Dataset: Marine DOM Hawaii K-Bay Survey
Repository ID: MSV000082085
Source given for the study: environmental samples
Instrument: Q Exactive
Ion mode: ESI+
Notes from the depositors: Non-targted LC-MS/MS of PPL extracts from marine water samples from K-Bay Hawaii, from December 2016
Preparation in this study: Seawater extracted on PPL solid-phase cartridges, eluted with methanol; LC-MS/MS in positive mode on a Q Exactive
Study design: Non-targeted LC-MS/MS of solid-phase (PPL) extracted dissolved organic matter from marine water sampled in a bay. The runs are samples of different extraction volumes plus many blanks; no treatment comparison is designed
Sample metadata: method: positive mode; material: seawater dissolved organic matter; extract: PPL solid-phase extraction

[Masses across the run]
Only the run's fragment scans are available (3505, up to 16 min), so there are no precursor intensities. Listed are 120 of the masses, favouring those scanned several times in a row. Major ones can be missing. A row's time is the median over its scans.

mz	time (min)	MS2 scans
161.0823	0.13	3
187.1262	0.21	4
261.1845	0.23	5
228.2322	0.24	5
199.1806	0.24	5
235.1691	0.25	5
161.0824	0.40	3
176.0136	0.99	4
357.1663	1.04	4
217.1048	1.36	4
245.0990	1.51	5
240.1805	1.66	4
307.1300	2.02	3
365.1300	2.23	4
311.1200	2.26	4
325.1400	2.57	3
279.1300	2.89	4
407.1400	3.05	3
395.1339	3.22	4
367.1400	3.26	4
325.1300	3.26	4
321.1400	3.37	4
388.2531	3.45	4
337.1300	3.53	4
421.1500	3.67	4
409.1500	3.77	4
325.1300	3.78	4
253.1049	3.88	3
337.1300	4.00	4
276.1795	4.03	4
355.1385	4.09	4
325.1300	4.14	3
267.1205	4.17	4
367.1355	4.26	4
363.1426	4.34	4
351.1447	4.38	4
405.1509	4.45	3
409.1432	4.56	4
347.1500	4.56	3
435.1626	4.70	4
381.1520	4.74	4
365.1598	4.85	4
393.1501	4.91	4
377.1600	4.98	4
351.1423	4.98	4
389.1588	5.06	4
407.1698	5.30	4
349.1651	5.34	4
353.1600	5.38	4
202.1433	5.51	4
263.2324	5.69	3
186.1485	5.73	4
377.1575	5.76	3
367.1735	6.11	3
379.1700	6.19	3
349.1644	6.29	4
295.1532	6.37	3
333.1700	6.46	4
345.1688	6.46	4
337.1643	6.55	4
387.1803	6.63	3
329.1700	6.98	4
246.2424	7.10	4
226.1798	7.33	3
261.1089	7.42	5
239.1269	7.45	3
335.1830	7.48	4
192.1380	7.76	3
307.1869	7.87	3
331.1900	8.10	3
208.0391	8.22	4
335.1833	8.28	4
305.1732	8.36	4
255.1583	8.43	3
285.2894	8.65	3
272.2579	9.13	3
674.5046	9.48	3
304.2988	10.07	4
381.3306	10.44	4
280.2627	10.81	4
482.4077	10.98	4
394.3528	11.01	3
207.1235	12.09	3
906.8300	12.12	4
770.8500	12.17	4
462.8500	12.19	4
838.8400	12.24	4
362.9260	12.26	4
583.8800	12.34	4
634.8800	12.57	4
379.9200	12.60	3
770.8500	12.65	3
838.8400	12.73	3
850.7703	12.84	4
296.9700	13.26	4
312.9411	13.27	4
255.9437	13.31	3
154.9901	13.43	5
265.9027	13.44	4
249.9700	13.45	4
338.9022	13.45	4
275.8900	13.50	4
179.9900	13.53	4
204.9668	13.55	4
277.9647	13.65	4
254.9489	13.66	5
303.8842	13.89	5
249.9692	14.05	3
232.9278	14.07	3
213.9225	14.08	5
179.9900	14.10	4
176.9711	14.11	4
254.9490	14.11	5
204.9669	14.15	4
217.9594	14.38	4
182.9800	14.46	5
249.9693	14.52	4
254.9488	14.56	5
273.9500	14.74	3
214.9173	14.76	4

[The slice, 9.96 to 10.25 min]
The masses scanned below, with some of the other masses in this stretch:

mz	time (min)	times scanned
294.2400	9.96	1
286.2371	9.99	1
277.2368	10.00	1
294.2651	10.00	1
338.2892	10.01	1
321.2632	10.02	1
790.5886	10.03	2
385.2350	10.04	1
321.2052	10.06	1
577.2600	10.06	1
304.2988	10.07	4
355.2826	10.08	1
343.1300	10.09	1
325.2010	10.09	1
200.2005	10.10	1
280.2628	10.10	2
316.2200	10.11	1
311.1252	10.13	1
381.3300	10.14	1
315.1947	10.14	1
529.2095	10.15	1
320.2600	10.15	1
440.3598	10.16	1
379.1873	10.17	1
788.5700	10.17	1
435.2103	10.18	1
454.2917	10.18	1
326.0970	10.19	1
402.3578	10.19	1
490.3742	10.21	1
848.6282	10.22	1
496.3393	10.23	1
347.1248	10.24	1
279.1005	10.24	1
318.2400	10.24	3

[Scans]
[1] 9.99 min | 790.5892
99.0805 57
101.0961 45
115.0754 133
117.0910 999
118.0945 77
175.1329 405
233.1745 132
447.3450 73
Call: [M+NH4]+ of C39H80O14, probably CC(O)COC(C)COC(C)COC(C)COC(C)COC(C)COC(C)COC(C)COC(C)COC(C)COC(C)COC(C)COC(C)CO. Likely class: Organooxygen compounds.
Possible structures for C39H80O14 [M+NH4]+ (probability): CC(O)COC(C)COC(C)COC(C)COC(C)COC(C)COC(C)COC(C)COC(C)COC(C)COC(C)COC(C)COC(C)CO 76%; not listed 24%

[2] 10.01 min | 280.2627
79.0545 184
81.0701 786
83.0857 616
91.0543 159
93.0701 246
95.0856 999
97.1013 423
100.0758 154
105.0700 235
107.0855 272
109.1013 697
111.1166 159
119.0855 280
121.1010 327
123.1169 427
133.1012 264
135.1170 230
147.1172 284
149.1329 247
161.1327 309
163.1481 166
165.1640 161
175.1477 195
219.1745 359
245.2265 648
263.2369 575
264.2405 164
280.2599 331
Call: Assigned product ions: 95.0856 C7H11+, 81.0701 C6H9+. Composition C18H34NO+; not identified further.

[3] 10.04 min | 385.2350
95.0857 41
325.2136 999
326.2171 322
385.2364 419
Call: Losses from the precursor: C2H4O2 to 325.2136. Assigned product ions: 325.2136 C20H30NaO2+, 95.0857 C7H11+. Ion formula probably C22H34NaO4+.

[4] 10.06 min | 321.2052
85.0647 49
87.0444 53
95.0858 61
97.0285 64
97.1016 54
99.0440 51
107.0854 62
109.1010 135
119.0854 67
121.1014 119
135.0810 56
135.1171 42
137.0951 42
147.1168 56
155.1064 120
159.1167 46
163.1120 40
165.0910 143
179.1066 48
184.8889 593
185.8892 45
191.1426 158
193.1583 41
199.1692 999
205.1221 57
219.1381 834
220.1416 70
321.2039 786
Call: Likely formula C19H28O4 ([M+H]+, ion C19H29O4+).

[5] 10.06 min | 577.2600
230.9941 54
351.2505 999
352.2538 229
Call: Tentatively the lipid SQMG 16:1 (C25H46O11S, [M+Na]+).

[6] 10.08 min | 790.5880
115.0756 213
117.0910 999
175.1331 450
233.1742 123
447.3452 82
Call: Assigned ions: 233.1742 C12H25O4+, 175.1331 C9H19O3+, 117.0910 C6H13O2+, 115.0756 C6H11O2+. [M+NH4]+ of C39H80O14, probably CC(O)COC(C)COC(C)COC(C)COC(C)COC(C)COC(C)COC(C)COC(C)COC(C)COC(C)COC(C)COC(C)CO. Likely class: Organooxygen compounds.
Possible structures for C39H80O14 [M+NH4]+ (probability): CC(O)COC(C)COC(C)COC(C)COC(C)COC(C)COC(C)COC(C)COC(C)COC(C)COC(C)COC(C)COC(C)CO 76%; not listed 24%

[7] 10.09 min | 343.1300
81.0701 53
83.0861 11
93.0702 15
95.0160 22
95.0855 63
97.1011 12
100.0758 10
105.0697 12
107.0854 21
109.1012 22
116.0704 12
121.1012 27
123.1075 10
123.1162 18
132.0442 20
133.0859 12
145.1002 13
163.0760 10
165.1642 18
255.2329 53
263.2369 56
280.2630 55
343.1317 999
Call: By mass alone: 121.1012 C9H13+, 109.1012 C8H13+, 107.0854 C8H11+, 95.0855 C7H11+, 81.0701 C6H9+. Formula: undetermined. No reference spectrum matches.

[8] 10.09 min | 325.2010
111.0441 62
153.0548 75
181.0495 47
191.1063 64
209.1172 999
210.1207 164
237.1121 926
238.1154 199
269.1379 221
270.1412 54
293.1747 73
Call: Losses from the precursor: C4H8 to 269.1379. Fragments: 237.1121 C13H17O4+, 209.1172 C12H17O3+. Likely formula C18H28O5 ([M+H]+, ion C18H29O5+).

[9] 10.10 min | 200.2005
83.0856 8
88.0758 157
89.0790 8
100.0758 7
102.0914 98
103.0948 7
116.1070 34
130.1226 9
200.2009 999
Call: Fragments: 102.0914 C5H12NO+, 88.0758 C4H10NO+. Likely Dodecanamide, CCCCCCCCCCCC(N)=O or a close isomer (C12H25NO, [M+H]+). Likely class: Fatty Acyls.

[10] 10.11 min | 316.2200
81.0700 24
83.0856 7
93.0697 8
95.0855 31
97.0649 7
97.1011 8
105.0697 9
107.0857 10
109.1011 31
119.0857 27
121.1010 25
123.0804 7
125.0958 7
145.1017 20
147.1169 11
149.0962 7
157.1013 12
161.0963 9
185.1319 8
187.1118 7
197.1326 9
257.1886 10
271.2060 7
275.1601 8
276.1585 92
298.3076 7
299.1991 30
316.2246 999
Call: By mass alone: 109.1011 C8H13+, 107.0857 C8H11+, 105.0697 C8H9+, 95.0855 C7H11+, 81.0700 C6H9+. Formula: undetermined. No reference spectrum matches.

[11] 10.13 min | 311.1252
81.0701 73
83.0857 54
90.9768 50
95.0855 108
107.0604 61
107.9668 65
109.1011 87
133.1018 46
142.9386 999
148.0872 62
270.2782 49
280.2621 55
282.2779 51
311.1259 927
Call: Ion formula probably C14H19N2O6+. The call may need more than this one scan.

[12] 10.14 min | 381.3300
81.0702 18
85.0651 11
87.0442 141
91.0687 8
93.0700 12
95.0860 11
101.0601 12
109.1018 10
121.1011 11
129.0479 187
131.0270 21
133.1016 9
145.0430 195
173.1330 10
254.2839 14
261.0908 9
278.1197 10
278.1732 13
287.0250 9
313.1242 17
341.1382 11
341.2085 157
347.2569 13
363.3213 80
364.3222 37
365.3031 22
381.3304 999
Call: Losses from the precursor: H2O to 363.3213. By mass alone: 121.1011 C9H13+, 95.0860 C7H11+, 93.0700 C7H9+, 87.0442 C4H7O2+, 81.0702 C6H9+. Formula: undetermined. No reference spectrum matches.

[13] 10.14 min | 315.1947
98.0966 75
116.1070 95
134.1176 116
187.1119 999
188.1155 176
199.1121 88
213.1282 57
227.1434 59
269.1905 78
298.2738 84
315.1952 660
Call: Peaks explained: 269.1905 C19H25O+, 199.1121 C14H15O+, 187.1119 C13H15O+. Likely CC(C)c1ccc2c(c1)C(=O)CC1C(C)(C(=O)O)CCCC21C or a close isomer (C20H26O3, [M+H]+). Likely class: Prenol lipids.

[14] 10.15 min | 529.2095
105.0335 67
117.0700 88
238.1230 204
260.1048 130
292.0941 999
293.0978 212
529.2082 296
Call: Assigned product ions: 292.0941 C16H15NNaO3+, 260.1048 C16H15NNaO+, 238.1230 C16H16NO+, 117.0700 C9H9+. [M+Na]+ of C32H30N2O4. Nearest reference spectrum Asperphenamate, O=C(NC(COC(=O)C(Cc1ccccc1)NC(=O)c1ccccc1)Cc1ccccc1)c1ccccc1; the fit is partial, so an isomer is as likely. Belongs to Organic acids and derivatives > Carboxylic acids and derivatives.

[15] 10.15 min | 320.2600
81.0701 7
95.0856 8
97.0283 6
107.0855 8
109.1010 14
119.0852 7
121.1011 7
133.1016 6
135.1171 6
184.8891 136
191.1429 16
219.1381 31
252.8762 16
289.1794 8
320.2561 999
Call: By mass alone: 109.1010 C8H13+, 107.0855 C8H11+, 95.0856 C7H11+, 81.0701 C6H9+. Formula: undetermined. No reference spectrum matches.

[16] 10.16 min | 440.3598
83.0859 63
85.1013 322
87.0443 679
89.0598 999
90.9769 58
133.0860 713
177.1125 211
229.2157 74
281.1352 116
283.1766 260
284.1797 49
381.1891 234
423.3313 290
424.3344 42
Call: Peaks explained: 133.0860 C6H13O3+, 89.0598 C4H9O2+. Likely formula C22H46O7 ([M+NH4]+, ion C22H50NO7+). Likely class: Organooxygen compounds.
Possible structures for C22H46O7 [M+NH4]+ (probability): CCCCCCCCCCOCCOCCOCCOCCOCCOCCO 47%; CC(C)CCCCCCCOCCOCCOCCOCCOCCOCCO 4%; not listed 49%

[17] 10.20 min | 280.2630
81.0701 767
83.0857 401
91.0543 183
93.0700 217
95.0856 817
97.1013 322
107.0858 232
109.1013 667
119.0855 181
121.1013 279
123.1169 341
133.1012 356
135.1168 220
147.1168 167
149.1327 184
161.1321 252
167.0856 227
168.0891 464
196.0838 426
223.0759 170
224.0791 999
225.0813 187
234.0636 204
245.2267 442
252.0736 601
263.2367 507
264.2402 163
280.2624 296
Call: Losses from the precursor: NH3 to 263.2367, H2O + NH3 to 245.2267. Fragments: 263.2367 C18H31O+, 245.2267 C18H29+, 109.1013 C8H13+, 95.0856 C7H11+, 83.0857 C6H11+, 81.0701 C6H9+. Ion formula probably C18H34NO+.

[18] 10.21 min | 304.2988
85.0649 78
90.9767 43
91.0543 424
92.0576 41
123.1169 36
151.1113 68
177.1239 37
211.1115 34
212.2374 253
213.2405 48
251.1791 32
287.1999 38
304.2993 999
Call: Assigned ions: 212.2374 C14H30N+, 123.1169 C9H15+, 91.0543 C7H7+. Composition C21H38N+; not identified further. Likely class: Benzene and substituted derivatives.

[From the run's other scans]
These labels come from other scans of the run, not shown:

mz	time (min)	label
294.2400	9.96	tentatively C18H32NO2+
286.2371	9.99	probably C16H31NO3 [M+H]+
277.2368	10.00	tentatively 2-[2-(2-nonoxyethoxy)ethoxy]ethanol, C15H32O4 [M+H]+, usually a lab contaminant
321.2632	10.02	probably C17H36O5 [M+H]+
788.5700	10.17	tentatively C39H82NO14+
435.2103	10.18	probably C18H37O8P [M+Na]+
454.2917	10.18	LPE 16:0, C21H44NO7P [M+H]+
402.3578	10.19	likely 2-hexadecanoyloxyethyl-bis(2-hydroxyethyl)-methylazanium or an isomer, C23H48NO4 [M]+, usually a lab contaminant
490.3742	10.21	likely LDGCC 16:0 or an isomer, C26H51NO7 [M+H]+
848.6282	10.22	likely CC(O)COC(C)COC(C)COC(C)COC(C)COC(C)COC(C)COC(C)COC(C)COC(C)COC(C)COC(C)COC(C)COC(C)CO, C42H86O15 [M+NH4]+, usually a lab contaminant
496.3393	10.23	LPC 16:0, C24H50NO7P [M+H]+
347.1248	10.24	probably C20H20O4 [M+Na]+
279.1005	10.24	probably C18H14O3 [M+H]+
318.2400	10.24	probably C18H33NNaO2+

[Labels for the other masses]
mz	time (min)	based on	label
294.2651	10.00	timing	probably [M+NH4]+ of the molecule that gives 277.2368 (tentatively 2-[2-(2-nonoxyethoxy)ethoxy]ethanol), usually a lab contaminant
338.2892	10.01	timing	probably [M+NH4]+ of the molecule that gives 321.2632 (C17H36O5)
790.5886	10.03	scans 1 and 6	likely CC(O)COC(C)COC(C)COC(C)COC(C)COC(C)COC(C)COC(C)COC(C)COC(C)COC(C)COC(C)COC(C)CO, C39H80O14 [M+NH4]+, usually a lab contaminant
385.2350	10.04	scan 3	tentatively C22H34NaO4+
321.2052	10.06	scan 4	probably C19H28O4 [M+H]+
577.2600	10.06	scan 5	tentatively SQMG 16:1, C25H46O11S [M+Na]+
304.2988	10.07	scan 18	C21H38N+
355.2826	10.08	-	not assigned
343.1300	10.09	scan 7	not assigned
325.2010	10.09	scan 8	probably C18H28O5 [M+H]+
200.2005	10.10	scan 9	likely Dodecanamide or an isomer, C12H25NO [M+H]+, usually a lab contaminant
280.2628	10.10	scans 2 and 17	C18H34NO+
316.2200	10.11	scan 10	not assigned
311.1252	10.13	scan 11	tentatively C14H19N2O6+
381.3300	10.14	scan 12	not assigned
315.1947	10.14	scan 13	likely CC(C)c1ccc2c(c1)C(=O)CC1C(C)(C(=O)O)CCCC21C or an isomer, C20H26O3 [M+H]+
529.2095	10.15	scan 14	tentatively Asperphenamate or an isomer, C32H30N2O4 [M+Na]+
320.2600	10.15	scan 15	not assigned
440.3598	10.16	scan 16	probably C22H46O7 [M+NH4]+
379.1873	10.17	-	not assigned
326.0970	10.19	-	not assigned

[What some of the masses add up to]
- At 10.00 min, 2 masses probably come from one molecule, tentatively 2-[2-(2-nonoxyethoxy)ethoxy]ethanol (C15H32O4), usually a lab contaminant: 277.2368 [M+H]+ and 294.2651 [M+NH4]+.
- At 10.02 min, 2 masses probably come from one molecule, C17H36O5: 321.2632 [M+H]+ and 338.2892 [M+NH4]+.